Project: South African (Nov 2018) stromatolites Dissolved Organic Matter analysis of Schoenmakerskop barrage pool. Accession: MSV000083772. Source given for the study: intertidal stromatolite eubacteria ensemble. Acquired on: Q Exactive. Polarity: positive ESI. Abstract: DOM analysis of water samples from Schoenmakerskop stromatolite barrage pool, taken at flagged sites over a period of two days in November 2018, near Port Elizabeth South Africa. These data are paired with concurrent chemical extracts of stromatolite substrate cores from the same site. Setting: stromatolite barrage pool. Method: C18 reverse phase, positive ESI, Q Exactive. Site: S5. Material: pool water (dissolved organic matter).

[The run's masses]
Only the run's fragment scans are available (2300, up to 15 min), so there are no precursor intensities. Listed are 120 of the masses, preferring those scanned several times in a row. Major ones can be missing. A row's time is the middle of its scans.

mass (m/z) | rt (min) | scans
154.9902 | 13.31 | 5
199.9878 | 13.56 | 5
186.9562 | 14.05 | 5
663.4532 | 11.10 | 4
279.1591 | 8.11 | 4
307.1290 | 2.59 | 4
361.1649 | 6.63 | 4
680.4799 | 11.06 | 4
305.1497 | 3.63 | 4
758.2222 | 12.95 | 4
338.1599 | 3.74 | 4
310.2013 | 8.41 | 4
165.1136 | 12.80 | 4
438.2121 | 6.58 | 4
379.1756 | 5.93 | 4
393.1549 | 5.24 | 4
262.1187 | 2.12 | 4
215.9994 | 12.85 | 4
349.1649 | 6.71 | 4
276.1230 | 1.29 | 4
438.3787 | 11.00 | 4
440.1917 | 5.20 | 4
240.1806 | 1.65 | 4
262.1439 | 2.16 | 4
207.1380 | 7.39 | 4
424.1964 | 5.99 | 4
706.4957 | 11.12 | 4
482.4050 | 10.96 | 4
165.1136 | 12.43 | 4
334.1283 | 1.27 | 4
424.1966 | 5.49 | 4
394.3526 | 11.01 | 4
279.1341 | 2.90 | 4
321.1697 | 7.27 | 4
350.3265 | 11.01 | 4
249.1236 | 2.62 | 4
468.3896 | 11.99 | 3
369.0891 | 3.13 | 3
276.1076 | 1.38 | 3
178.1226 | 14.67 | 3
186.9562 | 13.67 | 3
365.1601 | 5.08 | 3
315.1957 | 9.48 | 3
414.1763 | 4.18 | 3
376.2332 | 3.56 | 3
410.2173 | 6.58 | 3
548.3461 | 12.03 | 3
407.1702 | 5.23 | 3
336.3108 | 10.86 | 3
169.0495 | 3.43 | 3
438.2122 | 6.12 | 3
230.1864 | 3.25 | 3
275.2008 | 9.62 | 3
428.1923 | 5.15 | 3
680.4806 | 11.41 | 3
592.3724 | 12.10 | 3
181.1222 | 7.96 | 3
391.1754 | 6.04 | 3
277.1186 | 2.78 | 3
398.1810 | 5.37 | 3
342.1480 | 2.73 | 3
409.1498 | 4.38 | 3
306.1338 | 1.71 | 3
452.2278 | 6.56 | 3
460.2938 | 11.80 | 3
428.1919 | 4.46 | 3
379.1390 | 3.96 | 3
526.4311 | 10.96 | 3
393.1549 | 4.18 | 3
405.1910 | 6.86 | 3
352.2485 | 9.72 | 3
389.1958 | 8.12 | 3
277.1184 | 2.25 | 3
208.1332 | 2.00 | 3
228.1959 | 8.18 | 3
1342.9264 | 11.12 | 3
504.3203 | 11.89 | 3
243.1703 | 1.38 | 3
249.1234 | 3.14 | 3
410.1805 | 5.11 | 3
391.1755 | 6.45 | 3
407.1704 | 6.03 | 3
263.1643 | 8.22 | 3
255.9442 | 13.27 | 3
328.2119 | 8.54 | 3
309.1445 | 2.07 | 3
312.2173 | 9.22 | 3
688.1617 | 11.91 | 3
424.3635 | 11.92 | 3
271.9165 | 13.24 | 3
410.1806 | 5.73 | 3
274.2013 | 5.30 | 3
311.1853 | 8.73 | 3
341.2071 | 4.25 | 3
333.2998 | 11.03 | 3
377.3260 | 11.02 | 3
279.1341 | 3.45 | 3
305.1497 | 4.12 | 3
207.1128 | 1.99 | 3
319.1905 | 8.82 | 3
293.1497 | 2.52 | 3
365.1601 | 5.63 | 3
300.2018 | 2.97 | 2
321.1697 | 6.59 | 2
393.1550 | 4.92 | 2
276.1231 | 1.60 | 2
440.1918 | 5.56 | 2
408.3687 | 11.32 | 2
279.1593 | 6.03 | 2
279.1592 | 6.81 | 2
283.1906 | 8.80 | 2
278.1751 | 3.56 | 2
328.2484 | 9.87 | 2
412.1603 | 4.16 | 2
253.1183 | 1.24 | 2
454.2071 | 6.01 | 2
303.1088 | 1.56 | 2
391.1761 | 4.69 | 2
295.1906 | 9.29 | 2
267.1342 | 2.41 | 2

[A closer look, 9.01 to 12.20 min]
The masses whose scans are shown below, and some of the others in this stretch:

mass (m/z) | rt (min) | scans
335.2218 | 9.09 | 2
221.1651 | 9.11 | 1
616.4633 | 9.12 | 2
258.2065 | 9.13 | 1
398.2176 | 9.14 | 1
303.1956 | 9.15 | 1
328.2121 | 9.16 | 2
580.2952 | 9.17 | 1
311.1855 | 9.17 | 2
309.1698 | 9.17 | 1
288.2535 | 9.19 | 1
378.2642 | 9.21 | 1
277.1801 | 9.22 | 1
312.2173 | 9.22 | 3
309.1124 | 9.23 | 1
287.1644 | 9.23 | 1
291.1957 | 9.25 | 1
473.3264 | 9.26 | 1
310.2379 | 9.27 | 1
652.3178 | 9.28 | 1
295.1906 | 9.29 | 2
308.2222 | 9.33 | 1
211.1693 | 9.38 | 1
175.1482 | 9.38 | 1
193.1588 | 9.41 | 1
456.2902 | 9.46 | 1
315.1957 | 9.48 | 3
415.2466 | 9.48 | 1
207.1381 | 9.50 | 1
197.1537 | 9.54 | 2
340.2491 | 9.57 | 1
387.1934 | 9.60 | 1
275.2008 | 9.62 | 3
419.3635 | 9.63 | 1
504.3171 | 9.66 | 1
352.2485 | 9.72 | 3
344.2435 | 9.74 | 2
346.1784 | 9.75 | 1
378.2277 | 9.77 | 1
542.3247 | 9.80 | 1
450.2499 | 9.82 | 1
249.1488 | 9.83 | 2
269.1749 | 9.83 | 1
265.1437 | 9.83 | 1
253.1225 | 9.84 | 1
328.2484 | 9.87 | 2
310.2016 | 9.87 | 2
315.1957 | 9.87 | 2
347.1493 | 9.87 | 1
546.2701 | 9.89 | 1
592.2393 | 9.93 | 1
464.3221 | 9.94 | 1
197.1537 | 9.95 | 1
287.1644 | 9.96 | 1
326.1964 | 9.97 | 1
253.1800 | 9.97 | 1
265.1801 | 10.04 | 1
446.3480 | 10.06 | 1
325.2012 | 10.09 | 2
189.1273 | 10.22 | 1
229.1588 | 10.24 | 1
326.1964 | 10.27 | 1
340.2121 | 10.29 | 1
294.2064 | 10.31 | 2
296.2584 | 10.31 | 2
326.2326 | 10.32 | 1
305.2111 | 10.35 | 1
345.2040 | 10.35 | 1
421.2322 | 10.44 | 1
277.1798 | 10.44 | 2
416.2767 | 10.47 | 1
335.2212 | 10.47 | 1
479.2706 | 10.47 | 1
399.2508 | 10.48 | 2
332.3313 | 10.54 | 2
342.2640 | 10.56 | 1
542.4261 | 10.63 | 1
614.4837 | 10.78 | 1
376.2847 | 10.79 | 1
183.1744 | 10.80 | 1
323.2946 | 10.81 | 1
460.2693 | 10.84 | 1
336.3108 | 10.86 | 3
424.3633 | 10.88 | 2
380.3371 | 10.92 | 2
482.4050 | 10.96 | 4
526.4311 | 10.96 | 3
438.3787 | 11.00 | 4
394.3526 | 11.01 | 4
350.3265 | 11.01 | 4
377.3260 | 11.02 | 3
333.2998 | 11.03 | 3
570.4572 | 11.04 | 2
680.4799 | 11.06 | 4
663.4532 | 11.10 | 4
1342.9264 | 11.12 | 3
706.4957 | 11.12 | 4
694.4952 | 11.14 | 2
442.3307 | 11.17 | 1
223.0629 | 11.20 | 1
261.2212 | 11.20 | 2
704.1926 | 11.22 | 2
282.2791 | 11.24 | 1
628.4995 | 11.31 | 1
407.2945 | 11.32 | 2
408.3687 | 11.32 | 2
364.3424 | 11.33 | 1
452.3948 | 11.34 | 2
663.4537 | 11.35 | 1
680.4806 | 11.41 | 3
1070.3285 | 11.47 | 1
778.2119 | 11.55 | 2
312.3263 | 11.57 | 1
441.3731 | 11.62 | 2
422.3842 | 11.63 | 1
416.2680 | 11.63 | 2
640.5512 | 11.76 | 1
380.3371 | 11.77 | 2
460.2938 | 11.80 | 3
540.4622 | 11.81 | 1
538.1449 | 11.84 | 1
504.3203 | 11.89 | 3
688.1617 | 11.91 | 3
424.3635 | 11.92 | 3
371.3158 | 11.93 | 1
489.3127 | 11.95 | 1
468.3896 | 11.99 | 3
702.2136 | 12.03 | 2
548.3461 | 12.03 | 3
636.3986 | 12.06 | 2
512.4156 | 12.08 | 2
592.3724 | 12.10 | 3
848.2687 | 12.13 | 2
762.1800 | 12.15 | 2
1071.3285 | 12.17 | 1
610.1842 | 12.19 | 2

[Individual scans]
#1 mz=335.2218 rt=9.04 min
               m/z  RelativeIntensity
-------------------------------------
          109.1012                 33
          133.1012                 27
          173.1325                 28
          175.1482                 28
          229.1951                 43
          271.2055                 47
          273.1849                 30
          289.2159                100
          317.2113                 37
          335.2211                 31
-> Ion C20H31O4+, likely [M+H]+ of C20H30O4; structure open.
Structure candidates for C20H30O4 [M+H]+, most likely first: 0.15 C=CC1(C)CC(O)C2(CCC3C(C)(C(=O)O)CCCC3(C)C2=O)C1; 0.08 Agathic acid, C=C1CCC2C(C)(C(=O)O)CCCC2(C)C1CCC(C)=CC(=O)O; 0.05 CC12CCC3C(CCC4C(C)(C(=O)O)CCCC34C)(CC(=O)O1)C2; 0.04 CC12C=CC3(CCC(C(C)(C)C(=O)O)C(C)(CC(=O)O)C3CC1)C2; 0.03 CC1(CC(=O)O)C=C2CCC3C(C)(C(=O)O)CCCC3(C)C2CC1; 0.65 other
Peak assignments: 109.1012: C8H13+; 133.1012: C10H13+; 173.1325: C13H17+; 175.1482: C13H19+; 229.1951: C17H25+; 271.2055: C19H27O+ loss of CH2O2 + H2O; 273.1849: C18H25O2+ loss of C2H6O2; 289.2159: C19H29O2+ loss of CH2O2; 317.2113: C20H29O3+ loss of H2O; 335.2211: C20H31O4+ (precursor)

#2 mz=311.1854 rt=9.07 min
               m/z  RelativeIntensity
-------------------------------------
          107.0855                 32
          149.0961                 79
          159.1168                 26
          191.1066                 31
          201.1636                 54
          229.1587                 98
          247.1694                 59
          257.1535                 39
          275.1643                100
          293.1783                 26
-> Composition C17H27O5+; not identified further.
Peak assignments: 107.0855: C8H11+; 149.0961: C10H13O+; 159.1168: C12H15+; 191.1066: C12H15O2+; 201.1636: C15H21+; 229.1587: C16H21O+; 247.1694: C16H23O2+ loss of CH2O2 + H2O; 257.1535: C17H21O2+ loss of 3 H2O; 275.1643: C17H23O3+ loss of 2 H2O

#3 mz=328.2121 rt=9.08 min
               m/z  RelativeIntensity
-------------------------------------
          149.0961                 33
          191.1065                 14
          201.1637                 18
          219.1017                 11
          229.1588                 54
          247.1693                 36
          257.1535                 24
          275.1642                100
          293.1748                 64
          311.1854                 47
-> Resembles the [M+NH4]+ spectrum of Isolactarorufin (CC1(C)CC2C(C1)C(C)(O)C13CC1(COC3=O)C2O, m/z 284.1856); the precursor differs by +C2H4O. So [M+NH4]+ of C17H26O5. Treat the relationship as a lead only.
Peak assignments: 149.0961: C10H13O+; 229.1588: C16H21O+; 247.1693: C16H23O2+; 257.1535: C17H21O2+; 275.1642: C17H23O3+ loss of 2 H2O + NH3; 293.1748: C17H25O4+ loss of H2O + NH3; 311.1854: C17H27O5+ loss of NH3

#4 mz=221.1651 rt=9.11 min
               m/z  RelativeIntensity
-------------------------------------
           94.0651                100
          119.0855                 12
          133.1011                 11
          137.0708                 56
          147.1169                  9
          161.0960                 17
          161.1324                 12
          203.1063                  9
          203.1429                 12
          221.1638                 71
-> Ion C13H21N2O+, likely [M+H]+ of C13H20N2O; structure open. Class: Benzene and substituted derivatives.
Peak assignments: 94.0651: C6H8N+; 119.0855: C9H11+; 133.1011: C10H13+ loss of C3H8N2O; 137.0708: C7H9N2O+ loss of C6H12; 147.1169: C11H15+ loss of C2H6N2O; 161.0960: C11H13O+ loss of C2H8N2; 161.1324: C12H17+ loss of CH4N2O; 221.1638: C13H21N2O+ (precursor)

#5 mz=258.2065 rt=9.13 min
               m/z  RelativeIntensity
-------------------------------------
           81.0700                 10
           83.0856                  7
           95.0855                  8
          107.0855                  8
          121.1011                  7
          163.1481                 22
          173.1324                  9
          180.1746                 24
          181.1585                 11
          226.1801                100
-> Composition C14H28NO3+; not identified further.
Peak assignments: 81.0700: C6H9+; 83.0856: C6H11+; 95.0855: C7H11+; 107.0855: C8H11+; 163.1481: C12H19+; 173.1324: C13H17+; 180.1746: C12H22N+ loss of C2H6O3; 181.1585: C12H21O+ loss of C2H7NO2; 226.1801: C13H24NO2+ loss of CH4O

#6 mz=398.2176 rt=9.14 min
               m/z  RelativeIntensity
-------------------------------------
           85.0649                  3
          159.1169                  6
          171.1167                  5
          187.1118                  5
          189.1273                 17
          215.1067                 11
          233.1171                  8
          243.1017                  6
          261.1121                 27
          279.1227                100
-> Ion C20H32NO7+, likely [M+NH4]+ of C20H28O7; structure open.
Peak assignments: 159.1169: C12H15+; 171.1167: C13H15+; 187.1118: C13H15O+; 189.1273: C13H17O+; 215.1067: C14H15O2+; 233.1171: C14H17O3+; 279.1227: C15H19O5+

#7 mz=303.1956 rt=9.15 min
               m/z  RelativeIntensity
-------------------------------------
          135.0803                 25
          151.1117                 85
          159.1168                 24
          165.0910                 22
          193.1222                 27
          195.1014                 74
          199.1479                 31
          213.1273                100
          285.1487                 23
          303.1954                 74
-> Composition C19H27O3+; not identified further.
Peak assignments: 151.1117: C10H15O+; 159.1168: C12H15+; 165.0910: C10H13O2+; 193.1222: C12H17O2+; 195.1014: C11H15O3+; 199.1479: C15H19+; 213.1273: C15H17O+ loss of C4H10O2; 303.1954: C19H27O3+ (precursor)

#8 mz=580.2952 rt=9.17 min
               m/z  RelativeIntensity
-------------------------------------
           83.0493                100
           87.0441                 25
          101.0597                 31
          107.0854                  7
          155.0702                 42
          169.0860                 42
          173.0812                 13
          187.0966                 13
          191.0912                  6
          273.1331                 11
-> Ion C26H46NO13+, likely [M+NH4]+ of C26H42O13; structure open. Class: Carboxylic acids and derivatives.
Peak assignments: 83.0493: C5H7O+; 87.0441: C4H7O2+; 101.0597: C5H9O2+; 107.0854: C8H11+; 155.0702: C8H11O3+; 169.0860: C9H13O3+; 173.0812: C8H13O4+; 187.0966: C9H15O4+; 191.0912: C8H15O5+; 273.1331: C13H21O6+

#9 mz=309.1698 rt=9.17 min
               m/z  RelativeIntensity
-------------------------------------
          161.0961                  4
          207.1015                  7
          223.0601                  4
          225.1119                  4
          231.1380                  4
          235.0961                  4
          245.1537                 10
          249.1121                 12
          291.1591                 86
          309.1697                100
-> Ion C17H25O5+, likely [M+H]+ of C17H24O5; structure open.
Peak assignments: 161.0961: C11H13O+; 207.1015: C12H15O3+; 223.0601: C11H11O5+ loss of C6H14; 225.1119: C12H17O4+ loss of C5H8O; 231.1380: C15H19O2+ loss of C2H6O3; 235.0961: C13H15O4+ loss of C4H10O; 245.1537: C16H21O2+ loss of CH2O2 + H2O; 249.1121: C14H17O4+ loss of C3H8O; 291.1591: C17H23O4+ loss of H2O; 309.1697: C17H25O5+ (precursor)

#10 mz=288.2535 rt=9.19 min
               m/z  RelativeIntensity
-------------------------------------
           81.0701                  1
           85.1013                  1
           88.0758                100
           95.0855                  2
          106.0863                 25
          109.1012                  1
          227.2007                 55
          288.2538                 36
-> C16H33NO3, seen as [M+H]+. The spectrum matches Lauryl diethanolamide, CCCCCCCCCCCC(=O)N(CCO)CCO (MSI level 2). The spectrum does not place double bonds or branches.
Peak assignments: 81.0701: C6H9+; 85.1013: C6H13+; 88.0758: C4H10NO+; 95.0855: C7H11+; 106.0863: C4H12NO2+; 109.1012: C8H13+; 227.2007: C14H27O2+ loss of C2H7NO; 288.2538: C16H34NO3+ (precursor)

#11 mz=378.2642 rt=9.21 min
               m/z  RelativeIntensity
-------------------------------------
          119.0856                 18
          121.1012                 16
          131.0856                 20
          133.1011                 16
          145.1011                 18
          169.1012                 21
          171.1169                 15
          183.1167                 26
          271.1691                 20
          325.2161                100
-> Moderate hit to Iloprost, CC#CCC(C)C(O)C=CC1C(O)CC2CC(=CCCCC(=O)O)CC21; C22H32O4 as [M+NH4]+. The formula is firmer than the structure. Belongs to Lipids and lipid-like molecules / Fatty Acyls.
Peak assignments: 119.0856: C9H11+; 131.0856: C10H11+; 133.1011: C10H13+; 145.1011: C11H13+; 169.1012: C13H13+; 171.1169: C13H15+; 183.1167: C14H15+; 325.2161: C22H29O2+ loss of 2 H2O + NH3

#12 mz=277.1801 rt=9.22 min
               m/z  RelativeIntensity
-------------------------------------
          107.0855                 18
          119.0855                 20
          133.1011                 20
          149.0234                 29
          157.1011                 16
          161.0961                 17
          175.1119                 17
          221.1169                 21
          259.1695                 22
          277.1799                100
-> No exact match. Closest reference: Walleminone, C=C1CC(O)C(O)C(C)C(=O)CC2C1CC2(C)C ([M+H-H2O]+ 235.1693), shifted by +42.0106 (+C2H2O). Ion formula C17H25O3+. Treat the relationship as a lead only.
Peak assignments: 107.0855: C8H11+; 119.0855: C9H11+; 133.1011: C10H13+; 157.1011: C12H13+; 161.0961: C11H13O+; 175.1119: C12H15O+; 221.1169: C13H17O3+ loss of C4H8; 259.1695: C17H23O2+ loss of H2O; 277.1799: C17H25O3+ (precursor)

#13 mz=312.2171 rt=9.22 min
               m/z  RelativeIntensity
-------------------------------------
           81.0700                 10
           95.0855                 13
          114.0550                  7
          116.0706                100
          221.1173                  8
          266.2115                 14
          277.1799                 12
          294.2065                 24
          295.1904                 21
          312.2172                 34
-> Ion C17H30NO4+, likely [M+H]+ of C17H29NO4; structure open. Class: Carboxylic acids and derivatives.
Peak assignments: 81.0700: C6H9+; 95.0855: C7H11+; 114.0550: C5H8NO2+; 116.0706: C5H10NO2+; 266.2115: C16H28NO2+ loss of CH2O2; 277.1799: C17H25O3+ loss of H2O + NH3; 294.2065: C17H28NO3+ loss of H2O; 295.1904: C17H27O4+ loss of NH3; 312.2172: C17H30NO4+ (precursor)

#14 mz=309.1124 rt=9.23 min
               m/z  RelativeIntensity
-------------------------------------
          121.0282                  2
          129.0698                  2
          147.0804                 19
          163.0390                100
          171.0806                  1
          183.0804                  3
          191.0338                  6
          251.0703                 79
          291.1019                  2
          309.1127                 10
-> Ion C19H17O4+, likely [M+H]+ of C19H16O4; structure open. Class: Coumarins and derivatives.
Peak assignments: 147.0804: C10H11O+; 163.0390: C9H7O3+; 191.0338: C10H7O4+; 251.0703: C16H11O3+ loss of C3H6O; 309.1127: C19H17O4+ (precursor)

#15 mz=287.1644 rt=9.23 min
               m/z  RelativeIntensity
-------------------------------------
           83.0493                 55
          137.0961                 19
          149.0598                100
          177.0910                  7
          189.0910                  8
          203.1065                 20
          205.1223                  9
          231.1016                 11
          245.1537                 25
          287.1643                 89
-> Composition C18H23O3+; not identified further.
Peak assignments: 83.0493: C5H7O+; 137.0961: C9H13O+; 149.0598: C9H9O2+; 177.0910: C11H13O2+; 189.0910: C12H13O2+ loss of C6H10O; 203.1065: C13H15O2+ loss of C5H8O; 205.1223: C13H17O2+ loss of C5H6O; 231.1016: C14H15O3+ loss of C4H8; 245.1537: C16H21O2+ loss of C2H2O; 287.1643: C18H23O3+ (precursor)

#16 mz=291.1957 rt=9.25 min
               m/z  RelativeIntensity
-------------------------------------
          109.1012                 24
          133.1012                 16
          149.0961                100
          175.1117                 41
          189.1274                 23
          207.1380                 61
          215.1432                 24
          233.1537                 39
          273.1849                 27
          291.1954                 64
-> Composition C18H27O3+; not identified further.
Peak assignments: 109.1012: C8H13+; 133.1012: C10H13+; 149.0961: C10H13O+; 175.1117: C12H15O+; 189.1274: C13H17O+; 207.1380: C13H19O2+ loss of C5H8O; 215.1432: C15H19O+ loss of C3H8O2; 233.1537: C15H21O2+ loss of C3H6O; 273.1849: C18H25O2+ loss of H2O; 291.1954: C18H27O3+ (precursor)

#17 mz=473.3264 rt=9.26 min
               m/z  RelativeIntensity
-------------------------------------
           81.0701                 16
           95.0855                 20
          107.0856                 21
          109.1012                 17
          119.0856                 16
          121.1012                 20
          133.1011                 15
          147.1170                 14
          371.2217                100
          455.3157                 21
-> Ion formula probably C29H45O5+.
Peak assignments: 81.0701: C6H9+; 95.0855: C7H11+; 107.0856: C8H11+; 109.1012: C8H13+; 119.0856: C9H11+; 133.1011: C10H13+; 147.1170: C11H15+; 371.2217: C23H31O4+; 455.3157: C29H43O4+ loss of H2O

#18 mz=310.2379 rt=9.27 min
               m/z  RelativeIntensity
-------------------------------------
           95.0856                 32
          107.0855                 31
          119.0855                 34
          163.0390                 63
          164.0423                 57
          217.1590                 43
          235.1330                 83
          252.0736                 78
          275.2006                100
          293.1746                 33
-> Ion C18H32NO3+, likely [M+NH4]+ of C18H28O3; structure open.
Peak assignments: 95.0856: C7H11+; 107.0855: C8H11+; 119.0855: C9H11+; 217.1590: C15H21O+; 275.2006: C18H27O2+ loss of H2O + NH3

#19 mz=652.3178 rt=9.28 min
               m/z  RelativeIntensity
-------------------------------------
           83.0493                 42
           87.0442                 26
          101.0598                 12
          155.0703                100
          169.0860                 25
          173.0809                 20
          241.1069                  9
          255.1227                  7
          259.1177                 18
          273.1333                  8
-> Ion C29H50NO15+, likely [M+NH4]+ of C29H46O15; structure open.
Peak assignments: 83.0493: C5H7O+; 87.0442: C4H7O2+; 101.0598: C5H9O2+; 155.0703: C8H11O3+; 169.0860: C9H13O3+; 173.0809: C8H13O4+; 241.1069: C12H17O5+; 255.1227: C13H19O5+; 259.1177: C12H19O6+; 273.1333: C13H21O6+

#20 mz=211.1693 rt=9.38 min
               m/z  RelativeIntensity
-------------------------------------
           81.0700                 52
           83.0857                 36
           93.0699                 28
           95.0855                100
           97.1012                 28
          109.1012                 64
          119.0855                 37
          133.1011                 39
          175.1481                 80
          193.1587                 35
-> Likely the lipid FA 13:1;O (C13H24O3, [M+H-H2O]+).
Peak assignments: 81.0700: C6H9+; 83.0857: C6H11+; 93.0699: C7H9+; 95.0855: C7H11+; 97.1012: C7H13+; 109.1012: C8H13+; 133.1011: C10H13+; 175.1481: C13H19+ loss of 2 H2O; 193.1587: C13H21O+ loss of H2O

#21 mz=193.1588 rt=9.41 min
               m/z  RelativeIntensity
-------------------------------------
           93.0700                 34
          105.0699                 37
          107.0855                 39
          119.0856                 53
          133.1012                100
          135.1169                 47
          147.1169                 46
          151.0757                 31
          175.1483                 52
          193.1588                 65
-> Elutes with scan 20, and the two masses fit one molecule, C13H24O3, as [M+H-H2O]+ there and [M+H-2H2O]+ here. That would make the ion C13H21O+.
Peak assignments: 93.0700: C7H9+; 105.0699: C8H9+ loss of C5H12O; 107.0855: C8H11+ loss of C5H10O; 119.0856: C9H11+ loss of C4H10O; 133.1012: C10H13+ loss of C3H8O; 135.1169: C10H15+ loss of C3H6O; 147.1169: C11H15+ loss of C2H6O; 175.1483: C13H19+ loss of H2O; 193.1588: C13H21O+ (precursor)

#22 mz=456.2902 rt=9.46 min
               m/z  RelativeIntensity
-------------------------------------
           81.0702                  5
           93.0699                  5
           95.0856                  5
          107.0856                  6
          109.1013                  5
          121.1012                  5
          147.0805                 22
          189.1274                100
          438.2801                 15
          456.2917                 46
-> Composition C31H38NO2+; not identified further.
Peak assignments: 81.0702: C6H9+; 93.0699: C7H9+; 95.0856: C7H11+; 107.0856: C8H11+; 109.1013: C8H13+; 147.0805: C10H11O+; 189.1274: C13H17O+; 438.2801: C31H36NO+ loss of H2O; 456.2917: C31H38NO2+ (precursor)

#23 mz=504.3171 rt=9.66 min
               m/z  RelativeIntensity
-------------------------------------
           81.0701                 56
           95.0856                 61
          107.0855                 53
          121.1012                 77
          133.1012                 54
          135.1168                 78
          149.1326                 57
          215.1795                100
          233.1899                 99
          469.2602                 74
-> Ion C25H46NO9+, likely [M+NH4]+ of C25H42O9; structure open.
Peak assignments: 81.0701: C6H9+; 95.0856: C7H11+; 107.0855: C8H11+; 133.1012: C10H13+; 135.1168: C10H15+; 149.1326: C11H17+; 215.1795: C16H23+; 233.1899: C16H25O+

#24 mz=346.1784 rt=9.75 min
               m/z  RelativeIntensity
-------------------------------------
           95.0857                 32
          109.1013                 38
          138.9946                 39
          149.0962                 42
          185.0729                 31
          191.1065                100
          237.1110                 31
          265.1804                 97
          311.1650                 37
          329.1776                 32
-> Low-mass fragments fit 149.0962 C10H13O+, 109.1013 C8H13+, 95.0857 C7H11+. No formula scored well. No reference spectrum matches.

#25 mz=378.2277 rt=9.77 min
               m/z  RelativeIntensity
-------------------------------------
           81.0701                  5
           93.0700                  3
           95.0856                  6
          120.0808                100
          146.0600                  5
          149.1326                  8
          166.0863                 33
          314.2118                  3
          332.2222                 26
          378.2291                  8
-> Ion C21H32NO5+, likely [M+H]+ of C21H31NO5; structure open. Class: Carboxylic acids and derivatives.
Peak assignments: 81.0701: C6H9+; 95.0856: C7H11+; 120.0808: C8H10N+; 146.0600: C9H8NO+; 149.1326: C11H17+; 166.0863: C9H12NO2+; 332.2222: C20H30NO3+ loss of CH2O2; 378.2291: C21H32NO5+ (precursor)

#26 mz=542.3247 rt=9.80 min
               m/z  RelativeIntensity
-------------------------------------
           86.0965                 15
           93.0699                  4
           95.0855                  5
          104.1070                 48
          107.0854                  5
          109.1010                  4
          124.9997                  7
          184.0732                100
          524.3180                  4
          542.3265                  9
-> [M+H]+ of LPC 20:5, C28H48NO7P (rule-based lipid annotation). The chain is known only by its carbons and double bonds.
Peak assignments: 86.0965: C5H12N+; 93.0699: C7H9+; 95.0855: C7H11+; 104.1070: C5H14NO+; 107.0854: C8H11+; 109.1010: C8H13+; 124.9997: C2H6O4P+; 184.0732: C5H15NO4P+; 542.3265: C28H49NO7P+ (precursor)

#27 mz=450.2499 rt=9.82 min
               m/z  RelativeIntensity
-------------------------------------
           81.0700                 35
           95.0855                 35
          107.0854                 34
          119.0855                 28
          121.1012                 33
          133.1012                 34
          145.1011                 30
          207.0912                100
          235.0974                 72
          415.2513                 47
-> [M+H]+ of C25H31N5O3; best candidate, uncertain: CCCCC(=O)N(Cc1ccc(-c2ccccc2-c2nn[nH]n2)cc1)C(C(=O)OC)C(C)C. Class: Carboxylic acids and derivatives. A better scan would help confirm this.
Structure candidates for C25H31N5O3 [M+H]+, most likely first: 0.52 CCCCC(=O)N(Cc1ccc(-c2ccccc2-c2nn[nH]n2)cc1)C(C(=O)OC)C(C)C; 0.04 CCCCC(=O)N(Cc1ccc(-c2ccccc2-c2nn[nH]n2)cc1)C(CCC)C(=O)OC; 0.44 other
Peak assignments: 81.0700: C6H9+; 95.0855: C7H11+; 107.0854: C8H11+; 119.0855: C9H11+; 133.1012: C10H13+; 145.1011: C11H13+; 207.0912: C14H11N2+; 235.0974: C14H11N4+

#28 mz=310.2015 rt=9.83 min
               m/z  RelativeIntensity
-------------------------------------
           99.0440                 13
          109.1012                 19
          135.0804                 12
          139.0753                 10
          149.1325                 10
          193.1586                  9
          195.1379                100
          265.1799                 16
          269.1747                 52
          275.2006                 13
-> Composition C17H28NO4+; not identified further.
Peak assignments: 99.0440: C5H7O2+; 109.1012: C8H13+; 139.0753: C8H11O2+; 149.1325: C11H17+; 193.1586: C13H21O+; 195.1379: C12H19O2+; 265.1799: C16H25O3+ loss of CH3NO; 269.1747: C15H25O4+ loss of C2H3N

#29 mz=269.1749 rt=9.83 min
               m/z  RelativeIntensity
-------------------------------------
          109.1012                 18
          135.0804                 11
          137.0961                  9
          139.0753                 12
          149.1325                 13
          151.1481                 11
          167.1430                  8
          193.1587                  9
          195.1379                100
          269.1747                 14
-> Composition C15H25O4+; not identified further.
Peak assignments: 109.1012: C8H13+; 137.0961: C9H13O+; 139.0753: C8H11O2+; 149.1325: C11H17+; 151.1481: C11H19+; 167.1430: C11H19O+; 193.1587: C13H21O+ loss of C2H4O3; 195.1379: C12H19O2+ loss of C3H6O2; 269.1747: C15H25O4+ (precursor)

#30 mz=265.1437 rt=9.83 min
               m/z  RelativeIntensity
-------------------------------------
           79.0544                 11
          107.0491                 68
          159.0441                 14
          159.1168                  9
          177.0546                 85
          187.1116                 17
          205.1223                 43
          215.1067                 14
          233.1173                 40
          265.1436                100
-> Composition C15H21O4+; not identified further.
Peak assignments: 79.0544: C6H7+; 107.0491: C7H7O+; 159.1168: C12H15+; 177.0546: C10H9O3+ loss of C5H12O; 187.1116: C13H15O+ loss of C2H6O3; 205.1223: C13H17O2+ loss of C2H4O2; 215.1067: C14H15O2+; 233.1173: C14H17O3+ loss of CH4O; 265.1436: C15H21O4+ (precursor)

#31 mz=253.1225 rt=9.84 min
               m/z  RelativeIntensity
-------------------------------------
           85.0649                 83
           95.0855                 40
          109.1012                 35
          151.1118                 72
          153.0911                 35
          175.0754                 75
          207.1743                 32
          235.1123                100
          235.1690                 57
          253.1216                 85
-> Composition C17H17O2+; not identified further.
Peak assignments: 85.0649: C5H9O+; 95.0855: C7H11+; 153.0911: C9H13O2+; 175.0754: C11H11O2+ loss of C6H6; 235.1123: C17H15O+ loss of H2O; 253.1216: C17H17O2+ (precursor)

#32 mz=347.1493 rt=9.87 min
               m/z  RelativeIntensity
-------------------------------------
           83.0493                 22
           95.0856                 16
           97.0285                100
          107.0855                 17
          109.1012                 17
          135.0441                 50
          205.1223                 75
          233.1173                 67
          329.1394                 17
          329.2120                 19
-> Composition C19H23O6+; not identified further.
Peak assignments: 83.0493: C5H7O+; 95.0856: C7H11+; 97.0285: C5H5O2+; 107.0855: C8H11+; 109.1012: C8H13+; 135.0441: C8H7O2+; 205.1223: C13H17O2+; 233.1173: C14H17O3+

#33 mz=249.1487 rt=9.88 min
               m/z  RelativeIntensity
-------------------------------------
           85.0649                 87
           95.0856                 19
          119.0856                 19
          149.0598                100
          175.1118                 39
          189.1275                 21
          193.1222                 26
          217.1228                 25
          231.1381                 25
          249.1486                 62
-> Composition C15H21O3+; not identified further.
Peak assignments: 85.0649: C5H9O+; 95.0856: C7H11+; 119.0856: C9H11+; 149.0598: C9H9O2+; 175.1118: C12H15O+ loss of C3H6O2; 189.1275: C13H17O+ loss of C2H4O2; 193.1222: C12H17O2+ loss of C3H4O; 217.1228: C14H17O2+ loss of CH4O; 231.1381: C15H19O2+ loss of H2O; 249.1486: C15H21O3+ (precursor)

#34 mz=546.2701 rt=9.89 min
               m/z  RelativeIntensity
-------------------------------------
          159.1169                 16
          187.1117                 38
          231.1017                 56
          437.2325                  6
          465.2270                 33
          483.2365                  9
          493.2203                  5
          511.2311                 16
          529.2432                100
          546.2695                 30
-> Ion C29H40NO9+, likely [M+NH4]+ of C29H36O9; structure open.
Peak assignments: 159.1169: C12H15+; 187.1117: C13H15O+; 231.1017: C14H15O3+; 437.2325: C27H33O5+; 465.2270: C28H33O6+; 483.2365: C28H35O7+ loss of CH5NO2; 493.2203: C29H33O7+ loss of 2 H2O + NH3; 511.2311: C29H35O8+ loss of H2O + NH3; 529.2432: C29H37O9+ loss of NH3; 546.2695: C29H40NO9+ (precursor)

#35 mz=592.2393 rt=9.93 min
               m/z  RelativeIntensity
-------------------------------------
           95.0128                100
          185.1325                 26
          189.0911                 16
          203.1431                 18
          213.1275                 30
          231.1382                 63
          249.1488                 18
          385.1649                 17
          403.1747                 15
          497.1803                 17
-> Ion C29H38NO12+, likely [M+NH4]+ of C29H34O12; structure open. Class: Prenol lipids.
Peak assignments: 95.0128: C5H3O2+; 185.1325: C14H17+; 189.0911: C12H13O2+; 203.1431: C14H19O+; 213.1275: C15H17O+; 231.1382: C15H19O2+; 249.1488: C15H21O3+; 385.1649: C22H25O6+; 403.1747: C22H27O7+; 497.1803: C27H29O9+

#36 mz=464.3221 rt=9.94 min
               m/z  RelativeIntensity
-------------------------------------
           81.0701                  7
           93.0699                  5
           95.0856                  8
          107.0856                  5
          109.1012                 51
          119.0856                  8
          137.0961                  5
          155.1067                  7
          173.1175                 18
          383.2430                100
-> Ion C23H46NO8+, likely [M+NH4]+ of C23H42O8; structure open.
Peak assignments: 81.0701: C6H9+; 93.0699: C7H9+; 95.0856: C7H11+; 107.0856: C8H11+; 109.1012: C8H13+; 119.0856: C9H11+; 137.0961: C9H13O+; 155.1067: C9H15O2+; 173.1175: C9H17O3+; 383.2430: C21H35O6+

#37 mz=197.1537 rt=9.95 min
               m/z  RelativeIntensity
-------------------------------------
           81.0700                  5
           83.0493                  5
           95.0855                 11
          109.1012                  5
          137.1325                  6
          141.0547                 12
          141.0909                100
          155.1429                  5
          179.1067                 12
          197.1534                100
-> Composition C12H21O2+; not identified further.
Peak assignments: 81.0700: C6H9+; 83.0493: C5H7O+; 95.0855: C7H11+; 109.1012: C8H13+ loss of C4H8O2; 137.1325: C10H17+ loss of C2H4O2; 141.0909: C8H13O2+ loss of C4H8; 155.1429: C10H19O+ loss of C2H2O; 197.1534: C12H21O2+ (precursor)

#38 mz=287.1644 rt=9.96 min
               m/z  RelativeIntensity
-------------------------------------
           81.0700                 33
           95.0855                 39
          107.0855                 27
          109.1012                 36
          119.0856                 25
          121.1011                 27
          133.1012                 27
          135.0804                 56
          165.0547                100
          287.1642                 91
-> Composition C18H23O3+; not identified further.
Peak assignments: 81.0700: C6H9+; 95.0855: C7H11+; 107.0855: C8H11+; 109.1012: C8H13+; 119.0856: C9H11+; 133.1012: C10H13+; 165.0547: C9H9O3+; 287.1642: C18H23O3+ (precursor)

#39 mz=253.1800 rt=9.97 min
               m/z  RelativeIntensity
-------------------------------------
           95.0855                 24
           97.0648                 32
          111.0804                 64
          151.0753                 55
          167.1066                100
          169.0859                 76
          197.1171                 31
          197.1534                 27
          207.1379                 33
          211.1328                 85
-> Ion C15H25O3+, likely [M+H]+ of C15H24O3; structure open.
Peak assignments: 95.0855: C7H11+; 97.0648: C6H9O+; 111.0804: C7H11O+; 151.0753: C9H11O2+; 167.1066: C10H15O2+ loss of C5H10O; 169.0859: C9H13O3+ loss of C6H12; 197.1171: C11H17O3+ loss of C4H8; 197.1534: C12H21O2+ loss of C3H4O; 207.1379: C13H19O2+ loss of C2H6O; 211.1328: C12H19O3+ loss of C3H6

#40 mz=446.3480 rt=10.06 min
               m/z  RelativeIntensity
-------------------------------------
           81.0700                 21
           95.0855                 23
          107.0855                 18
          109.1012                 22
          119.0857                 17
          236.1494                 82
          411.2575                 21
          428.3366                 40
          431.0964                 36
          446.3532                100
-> lyso-DGTS or lyso-DGTA betaine lipid; LDGTS 14:0; C24H47NO6; [M+H]+.
Peak assignments: 81.0700: C6H9+; 95.0855: C7H11+; 107.0855: C8H11+; 109.1012: C8H13+; 119.0857: C9H11+; 236.1494: C10H22NO5+; 428.3366: C24H46NO5+ loss of H2O

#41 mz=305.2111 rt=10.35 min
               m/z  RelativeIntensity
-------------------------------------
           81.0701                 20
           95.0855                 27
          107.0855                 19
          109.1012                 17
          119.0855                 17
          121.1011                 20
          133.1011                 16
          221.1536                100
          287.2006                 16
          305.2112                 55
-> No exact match. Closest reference: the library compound, CC1=C(CCC(C)CC(=O)O)C2(C)CCCC(C)(C)C2C(=O)C1 ([M+H]+ 321.2424), shifted by -16.0313 (-CH4). Ion C19H29O3+, neutral C19H28O3. The link is tentative.
Peak assignments: 81.0701: C6H9+; 95.0855: C7H11+; 107.0855: C8H11+; 109.1012: C8H13+; 119.0855: C9H11+; 133.1011: C10H13+; 221.1536: C14H21O2+ loss of C5H8O; 287.2006: C19H27O2+ loss of H2O; 305.2112: C19H29O3+ (precursor)

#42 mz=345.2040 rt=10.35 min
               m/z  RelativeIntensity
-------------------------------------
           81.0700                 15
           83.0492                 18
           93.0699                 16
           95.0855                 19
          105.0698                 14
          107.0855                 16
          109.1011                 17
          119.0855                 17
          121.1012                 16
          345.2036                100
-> Composition C19H30NaO4+; not identified further. Another ion of the same compound would help confirm this.
Peak assignments: 81.0700: C6H9+; 83.0492: C5H7O+; 93.0699: C7H9+; 95.0855: C7H11+; 105.0698: C8H9+; 107.0855: C8H11+; 109.1011: C8H13+; 119.0855: C9H11+; 345.2036: C19H30NaO4+ (precursor)

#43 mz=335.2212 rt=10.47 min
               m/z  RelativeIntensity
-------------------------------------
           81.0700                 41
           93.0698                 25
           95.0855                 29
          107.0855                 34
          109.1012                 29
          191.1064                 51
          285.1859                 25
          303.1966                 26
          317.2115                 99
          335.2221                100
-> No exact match. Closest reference: FA 18:2;O3 ([M+H-2H2O]+ 293.2111), shifted by +42.0106 (+C2H2O). That gives C20H31O4+. Reads as an acetyl group added. Treat the relationship as a lead only.
Peak assignments: 81.0700: C6H9+; 93.0698: C7H9+; 95.0855: C7H11+; 107.0855: C8H11+; 109.1012: C8H13+; 191.1064: C12H15O2+; 317.2115: C20H29O3+ loss of H2O; 335.2221: C20H31O4+ (precursor)

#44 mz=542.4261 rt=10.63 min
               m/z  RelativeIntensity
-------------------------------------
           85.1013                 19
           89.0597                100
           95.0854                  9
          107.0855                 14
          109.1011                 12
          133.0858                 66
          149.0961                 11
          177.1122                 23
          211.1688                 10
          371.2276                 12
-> Ion C27H60NO9+, likely [M+NH4]+ of C27H56O9; structure open. Class: Organooxygen compounds.
Structure candidates for C27H56O9 [M+NH4]+, most likely first: 0.52 CCCCCCCCCCCOCCOCCOCCOCCOCCOCCOCCOCCO; 0.48 other
Peak assignments: 85.1013: C6H13+; 89.0597: C4H9O2+; 95.0854: C7H11+; 107.0855: C8H11+; 109.1011: C8H13+; 133.0858: C6H13O3+; 149.0961: C10H13O+; 177.1122: C8H17O4+; 211.1688: C13H23O2+; 371.2276: C16H35O9+

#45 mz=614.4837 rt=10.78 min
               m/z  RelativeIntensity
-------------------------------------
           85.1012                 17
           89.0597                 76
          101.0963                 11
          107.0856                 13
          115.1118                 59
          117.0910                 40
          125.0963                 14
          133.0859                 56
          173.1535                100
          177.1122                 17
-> Ion C31H68NO10+, likely [M+NH4]+ of C31H64O10; structure open. Class: Organooxygen compounds.
Structure candidates for C31H64O10 [M+NH4]+, most likely first: 0.43 CCCCOCC(C)OCC(C)OCC(C)OCC(C)OCC(C)OCC(C)OCC(C)OCC(C)OCC(C)O; 0.14 CCCCOC(C)COC(C)COC(C)COC(C)COC(C)COC(C)COC(C)COC(C)COC(C)CO; 0.43 other
Peak assignments: 85.1012: C6H13+; 89.0597: C4H9O2+; 101.0963: C6H13O+; 107.0856: C8H11+; 115.1118: C7H15O+; 117.0910: C6H13O2+; 125.0963: C8H13O+; 133.0859: C6H13O3+; 173.1535: C10H21O2+; 177.1122: C8H17O4+

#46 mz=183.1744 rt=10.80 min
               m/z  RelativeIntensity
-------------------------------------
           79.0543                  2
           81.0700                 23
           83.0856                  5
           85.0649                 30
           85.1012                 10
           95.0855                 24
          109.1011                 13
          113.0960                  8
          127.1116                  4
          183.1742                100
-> Ion C12H23O+, likely [M+H]+ of C12H22O; structure open.
Structure candidates for C12H22O [M+H]+, most likely first: 0.18 2-methylundec-2-en-4-one, CCCCCCCC(=O)C=C(C)C; 0.04 3-methylundec-2-en-4-one, CC=C(C)C(=O)CCCCCCC; 0.78 other
Peak assignments: 79.0543: C6H7+; 81.0700: C6H9+; 83.0856: C6H11+; 85.0649: C5H9O+ loss of C7H14; 85.1012: C6H13+ loss of C6H10O; 95.0855: C7H11+ loss of C5H12O; 109.1011: C8H13+ loss of C4H10O; 113.0960: C7H13O+ loss of C5H10; 127.1116: C8H15O+ loss of C4H8; 183.1742: C12H23O+ (precursor)

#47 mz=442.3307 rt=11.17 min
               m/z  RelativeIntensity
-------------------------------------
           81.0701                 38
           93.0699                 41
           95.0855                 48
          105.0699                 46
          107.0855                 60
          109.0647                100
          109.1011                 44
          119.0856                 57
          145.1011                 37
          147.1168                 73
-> Composition C28H44NO3+; not identified further.
Peak assignments: 81.0701: C6H9+; 93.0699: C7H9+; 95.0855: C7H11+; 105.0699: C8H9+; 107.0855: C8H11+; 109.0647: C7H9O+; 109.1011: C8H13+; 119.0856: C9H11+; 145.1011: C11H13+; 147.1168: C11H15+

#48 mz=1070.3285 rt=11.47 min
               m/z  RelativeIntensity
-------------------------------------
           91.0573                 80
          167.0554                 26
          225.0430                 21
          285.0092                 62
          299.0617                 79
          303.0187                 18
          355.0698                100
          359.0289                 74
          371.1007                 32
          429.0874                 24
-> Likely siloxane background ion.

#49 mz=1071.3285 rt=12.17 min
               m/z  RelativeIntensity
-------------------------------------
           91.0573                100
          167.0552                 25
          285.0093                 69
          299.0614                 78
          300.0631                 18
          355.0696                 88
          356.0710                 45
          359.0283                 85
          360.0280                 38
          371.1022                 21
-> Likely siloxane background ion.

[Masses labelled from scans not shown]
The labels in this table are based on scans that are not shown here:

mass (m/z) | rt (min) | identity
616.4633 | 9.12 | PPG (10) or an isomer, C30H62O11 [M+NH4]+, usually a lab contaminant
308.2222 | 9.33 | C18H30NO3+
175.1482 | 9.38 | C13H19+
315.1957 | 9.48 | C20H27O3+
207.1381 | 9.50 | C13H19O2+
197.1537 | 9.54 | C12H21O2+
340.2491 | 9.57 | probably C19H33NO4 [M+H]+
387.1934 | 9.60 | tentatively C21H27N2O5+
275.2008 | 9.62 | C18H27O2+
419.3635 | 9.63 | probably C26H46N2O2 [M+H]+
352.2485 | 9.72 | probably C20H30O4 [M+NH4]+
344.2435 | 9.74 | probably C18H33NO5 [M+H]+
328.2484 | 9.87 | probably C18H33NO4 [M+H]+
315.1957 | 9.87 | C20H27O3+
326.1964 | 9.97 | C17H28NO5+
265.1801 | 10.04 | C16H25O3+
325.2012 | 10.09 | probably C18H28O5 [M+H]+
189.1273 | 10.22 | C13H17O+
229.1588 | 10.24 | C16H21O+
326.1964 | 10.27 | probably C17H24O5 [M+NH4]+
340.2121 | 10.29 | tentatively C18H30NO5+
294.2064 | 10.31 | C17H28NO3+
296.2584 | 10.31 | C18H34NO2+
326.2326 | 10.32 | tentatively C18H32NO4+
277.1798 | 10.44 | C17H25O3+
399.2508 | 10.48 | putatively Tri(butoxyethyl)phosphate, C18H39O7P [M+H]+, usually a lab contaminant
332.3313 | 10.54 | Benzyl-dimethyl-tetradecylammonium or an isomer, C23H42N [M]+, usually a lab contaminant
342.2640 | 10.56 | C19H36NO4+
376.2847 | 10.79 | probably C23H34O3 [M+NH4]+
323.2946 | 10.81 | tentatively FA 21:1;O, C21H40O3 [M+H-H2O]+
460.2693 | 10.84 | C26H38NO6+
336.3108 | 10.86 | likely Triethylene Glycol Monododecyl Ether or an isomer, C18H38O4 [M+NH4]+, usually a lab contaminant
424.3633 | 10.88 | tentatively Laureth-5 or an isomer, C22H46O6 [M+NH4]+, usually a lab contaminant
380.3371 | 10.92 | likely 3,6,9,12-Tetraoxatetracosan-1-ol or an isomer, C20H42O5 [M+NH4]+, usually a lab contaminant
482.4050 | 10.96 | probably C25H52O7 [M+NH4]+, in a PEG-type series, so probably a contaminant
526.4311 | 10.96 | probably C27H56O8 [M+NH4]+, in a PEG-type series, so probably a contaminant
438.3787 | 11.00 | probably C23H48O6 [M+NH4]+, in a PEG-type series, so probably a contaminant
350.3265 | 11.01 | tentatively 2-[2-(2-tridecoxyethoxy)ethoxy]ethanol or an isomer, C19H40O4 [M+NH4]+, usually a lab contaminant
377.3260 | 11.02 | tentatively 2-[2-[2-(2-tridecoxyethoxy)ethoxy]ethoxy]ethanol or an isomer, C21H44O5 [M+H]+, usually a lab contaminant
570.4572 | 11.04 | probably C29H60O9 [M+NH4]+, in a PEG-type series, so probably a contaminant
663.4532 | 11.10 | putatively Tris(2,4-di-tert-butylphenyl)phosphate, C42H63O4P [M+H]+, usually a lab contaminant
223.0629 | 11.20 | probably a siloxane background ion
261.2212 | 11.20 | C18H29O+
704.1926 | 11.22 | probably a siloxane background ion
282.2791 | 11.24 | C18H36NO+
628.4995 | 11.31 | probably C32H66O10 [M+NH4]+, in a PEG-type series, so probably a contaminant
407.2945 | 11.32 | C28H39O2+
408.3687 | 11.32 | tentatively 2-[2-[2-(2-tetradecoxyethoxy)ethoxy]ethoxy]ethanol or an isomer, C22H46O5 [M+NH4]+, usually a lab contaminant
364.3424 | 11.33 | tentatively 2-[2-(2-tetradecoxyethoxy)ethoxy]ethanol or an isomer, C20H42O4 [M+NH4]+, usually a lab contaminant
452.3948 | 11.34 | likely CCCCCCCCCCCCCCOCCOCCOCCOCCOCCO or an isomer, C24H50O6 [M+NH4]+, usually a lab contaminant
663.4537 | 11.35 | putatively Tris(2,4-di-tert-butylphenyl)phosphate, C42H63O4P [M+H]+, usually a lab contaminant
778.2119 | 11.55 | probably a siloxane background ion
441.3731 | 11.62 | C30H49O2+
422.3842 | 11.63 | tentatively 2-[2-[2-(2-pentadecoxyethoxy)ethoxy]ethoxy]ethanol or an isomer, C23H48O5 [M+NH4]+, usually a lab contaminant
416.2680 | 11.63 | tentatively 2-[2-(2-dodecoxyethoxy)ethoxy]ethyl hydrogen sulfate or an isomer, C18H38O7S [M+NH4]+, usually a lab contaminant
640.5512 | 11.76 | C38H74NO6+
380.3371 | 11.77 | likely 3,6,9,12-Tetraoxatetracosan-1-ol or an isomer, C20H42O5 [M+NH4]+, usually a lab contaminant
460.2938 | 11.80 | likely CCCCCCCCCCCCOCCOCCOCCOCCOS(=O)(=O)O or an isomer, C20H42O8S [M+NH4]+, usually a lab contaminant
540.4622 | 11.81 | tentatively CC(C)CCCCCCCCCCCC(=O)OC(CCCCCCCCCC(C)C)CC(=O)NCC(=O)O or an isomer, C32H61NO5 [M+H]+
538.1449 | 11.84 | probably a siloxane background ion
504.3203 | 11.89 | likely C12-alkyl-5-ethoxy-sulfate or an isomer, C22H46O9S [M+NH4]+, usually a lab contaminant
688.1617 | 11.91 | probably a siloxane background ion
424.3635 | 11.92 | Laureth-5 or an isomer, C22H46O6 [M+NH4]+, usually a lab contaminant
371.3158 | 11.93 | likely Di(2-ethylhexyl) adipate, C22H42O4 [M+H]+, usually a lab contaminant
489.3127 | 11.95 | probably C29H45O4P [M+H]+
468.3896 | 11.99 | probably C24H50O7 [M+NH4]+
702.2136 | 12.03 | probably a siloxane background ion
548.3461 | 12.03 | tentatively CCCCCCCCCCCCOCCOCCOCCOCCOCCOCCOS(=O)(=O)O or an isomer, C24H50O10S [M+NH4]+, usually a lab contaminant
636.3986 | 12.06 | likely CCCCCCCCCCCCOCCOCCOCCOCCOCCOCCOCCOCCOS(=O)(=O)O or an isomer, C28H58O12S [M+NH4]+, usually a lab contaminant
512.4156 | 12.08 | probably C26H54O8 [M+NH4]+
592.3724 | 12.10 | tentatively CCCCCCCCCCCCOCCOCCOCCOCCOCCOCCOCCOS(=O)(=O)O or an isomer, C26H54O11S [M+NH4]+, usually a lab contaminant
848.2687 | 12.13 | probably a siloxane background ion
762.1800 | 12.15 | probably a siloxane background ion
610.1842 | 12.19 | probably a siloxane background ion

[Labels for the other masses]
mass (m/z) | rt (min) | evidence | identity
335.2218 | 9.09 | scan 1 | probably C20H30O4 [M+H]+
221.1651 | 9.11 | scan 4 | probably C13H20N2O [M+H]+
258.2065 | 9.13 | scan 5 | C14H28NO3+
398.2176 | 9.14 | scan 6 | probably C20H28O7 [M+NH4]+
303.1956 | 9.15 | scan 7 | C19H27O3+
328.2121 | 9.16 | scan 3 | probably C17H26O5 [M+NH4]+
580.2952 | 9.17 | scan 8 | probably C26H42O13 [M+NH4]+
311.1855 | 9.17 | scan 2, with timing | probably [M+H]+ of the molecule that gives 328.2121 (C17H26O5)
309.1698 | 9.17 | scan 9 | probably C17H24O5 [M+H]+
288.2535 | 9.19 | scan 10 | putatively Lauryl diethanolamide or an isomer, C16H33NO3 [M+H]+, usually a lab contaminant
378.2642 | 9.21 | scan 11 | tentatively Iloprost or an isomer, C22H32O4 [M+NH4]+
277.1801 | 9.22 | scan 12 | C17H25O3+
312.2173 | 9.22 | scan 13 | probably C17H29NO4 [M+H]+
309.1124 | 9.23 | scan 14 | probably C19H16O4 [M+H]+
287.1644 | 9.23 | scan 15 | C18H23O3+
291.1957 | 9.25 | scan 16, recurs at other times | C18H27O3+ (perhaps background, or a peak's tail)
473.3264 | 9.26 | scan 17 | tentatively C29H45O5+
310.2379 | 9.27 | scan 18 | probably C18H28O3 [M+NH4]+
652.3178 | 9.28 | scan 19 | probably C29H46O15 [M+NH4]+
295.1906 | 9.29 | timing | probably [M+H-NH3]+ of the molecule that gives 312.2173 (C17H29NO4)
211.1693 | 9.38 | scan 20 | likely FA 13:1;O, C13H24O3 [M+H-H2O]+
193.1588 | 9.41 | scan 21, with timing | probably [M+H-2H2O]+ of the molecule that gives 211.1693 (likely FA 13:1;O)
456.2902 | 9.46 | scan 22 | C31H38NO2+
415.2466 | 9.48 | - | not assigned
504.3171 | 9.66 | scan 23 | probably C25H42O9 [M+NH4]+
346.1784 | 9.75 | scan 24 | not assigned
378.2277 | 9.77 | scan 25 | probably C21H31NO5 [M+H]+
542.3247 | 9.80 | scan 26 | LPC 20:5, C28H48NO7P [M+H]+
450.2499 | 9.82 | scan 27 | tentatively CCCCC(=O)N(Cc1ccc(-c2ccccc2-c2nn[nH]n2)cc1)C(C(=O)OC)C(C)C, C25H31N5O3 [M+H]+
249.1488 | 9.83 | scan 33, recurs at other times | C15H21O3+ (perhaps background, or a peak's tail)
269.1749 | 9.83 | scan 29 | C15H25O4+
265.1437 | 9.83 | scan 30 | C15H21O4+
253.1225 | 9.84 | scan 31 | C17H17O2+
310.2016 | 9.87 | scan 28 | C17H28NO4+
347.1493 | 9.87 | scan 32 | C19H23O6+
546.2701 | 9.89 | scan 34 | probably C29H36O9 [M+NH4]+
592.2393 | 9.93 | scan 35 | probably C29H34O12 [M+NH4]+
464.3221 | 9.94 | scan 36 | probably C23H42O8 [M+NH4]+
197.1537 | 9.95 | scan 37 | C12H21O2+
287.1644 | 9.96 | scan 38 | C18H23O3+
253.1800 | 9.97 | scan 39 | probably C15H24O3 [M+H]+
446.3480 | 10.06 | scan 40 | LDGTS 14:0, C24H47NO6 [M+H]+
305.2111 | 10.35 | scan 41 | probably C19H28O3 [M+H]+
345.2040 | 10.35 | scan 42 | probably C19H30NaO4+
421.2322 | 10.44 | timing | probably [M+Na]+ of the molecule that gives 399.2508 (putatively Tri(butoxyethyl)phosphate), usually a lab contaminant
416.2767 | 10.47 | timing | probably [M+NH4]+ of the molecule that gives 399.2508 (putatively Tri(butoxyethyl)phosphate), usually a lab contaminant
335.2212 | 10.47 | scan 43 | C20H31O4+
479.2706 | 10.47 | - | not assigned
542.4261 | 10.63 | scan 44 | probably C27H56O9 [M+NH4]+, in a PEG-type series, so probably a contaminant
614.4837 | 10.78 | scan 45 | probably C31H64O10 [M+NH4]+, in a PEG-type series, so probably a contaminant
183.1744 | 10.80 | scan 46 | probably C12H22O [M+H]+
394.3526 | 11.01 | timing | probably [M+NH4]+ of the molecule that gives 377.3260 (C21H44O5), usually a lab contaminant
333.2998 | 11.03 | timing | probably [M+H]+ of the molecule that gives 350.3265 (tentatively 2-[2-(2-tridecoxyethoxy)ethoxy]ethanol or an isomer), usually a lab contaminant
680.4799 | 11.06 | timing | probably [M+NH4]+ of the molecule that gives 663.4532 (putatively Tris(2,4-di-tert-butylphenyl)phosphate), usually a lab contaminant
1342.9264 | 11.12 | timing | probably [2M+NH4]+ of the molecule that gives 663.4532 (putatively Tris(2,4-di-tert-butylphenyl)phosphate), usually a lab contaminant
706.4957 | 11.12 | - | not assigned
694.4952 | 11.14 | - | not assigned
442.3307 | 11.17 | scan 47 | C28H44NO3+
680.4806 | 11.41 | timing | probably [M+NH4]+ of the molecule that gives 663.4537 (putatively Tris(2,4-di-tert-butylphenyl)phosphate), usually a lab contaminant
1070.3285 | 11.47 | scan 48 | probably a siloxane background ion
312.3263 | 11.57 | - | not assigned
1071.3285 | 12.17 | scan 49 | probably a siloxane background ion

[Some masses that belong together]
- At 9.16 min, 2 masses probably come from one molecule, C17H26O5: 328.2121 [M+NH4]+ and 311.1855 [M+H]+.
- At 9.22 min, 2 masses probably come from one molecule, C17H29NO4: 312.2173 [M+H]+ and 295.1906 [M+H-NH3]+.
- At 9.38 min, 2 masses probably come from one molecule, likely FA 13:1;O (C13H24O3): 211.1693 [M+H-H2O]+ and 193.1588 [M+H-2H2O]+.
- At 10.48 min, 3 masses probably come from one molecule, putatively Tri(butoxyethyl)phosphate (C18H39O7P), usually a lab contaminant: 399.2508 [M+H]+, 421.2322 [M+Na]+ and 416.2767 [M+NH4]+.
- At 11.01 min, 2 masses probably come from one molecule, tentatively 2-[2-(2-tridecoxyethoxy)ethoxy]ethanol or an isomer (C19H40O4), usually a lab contaminant: 350.3265 [M+NH4]+ and 333.2998 [M+H]+.
- At 11.02 min, 2 masses probably come from one molecule, tentatively 2-[2-[2-(2-tridecoxyethoxy)ethoxy]ethoxy]ethanol or an isomer (C21H44O5), usually a lab contaminant: 377.3260 [M+H]+ and 394.3526 [M+NH4]+.
- At 11.10 min, 3 masses probably come from one molecule, putatively Tris(2,4-di-tert-butylphenyl)phosphate (C42H63O4P), usually a lab contaminant: 663.4532 [M+H]+, 680.4799 [M+NH4]+ and 1342.9264 [2M+NH4]+.
- At 11.35 min, 2 masses probably come from one molecule, putatively Tris(2,4-di-tert-butylphenyl)phosphate (C42H63O4P), usually a lab contaminant: 663.4537 [M+H]+ and 680.4806 [M+NH4]+.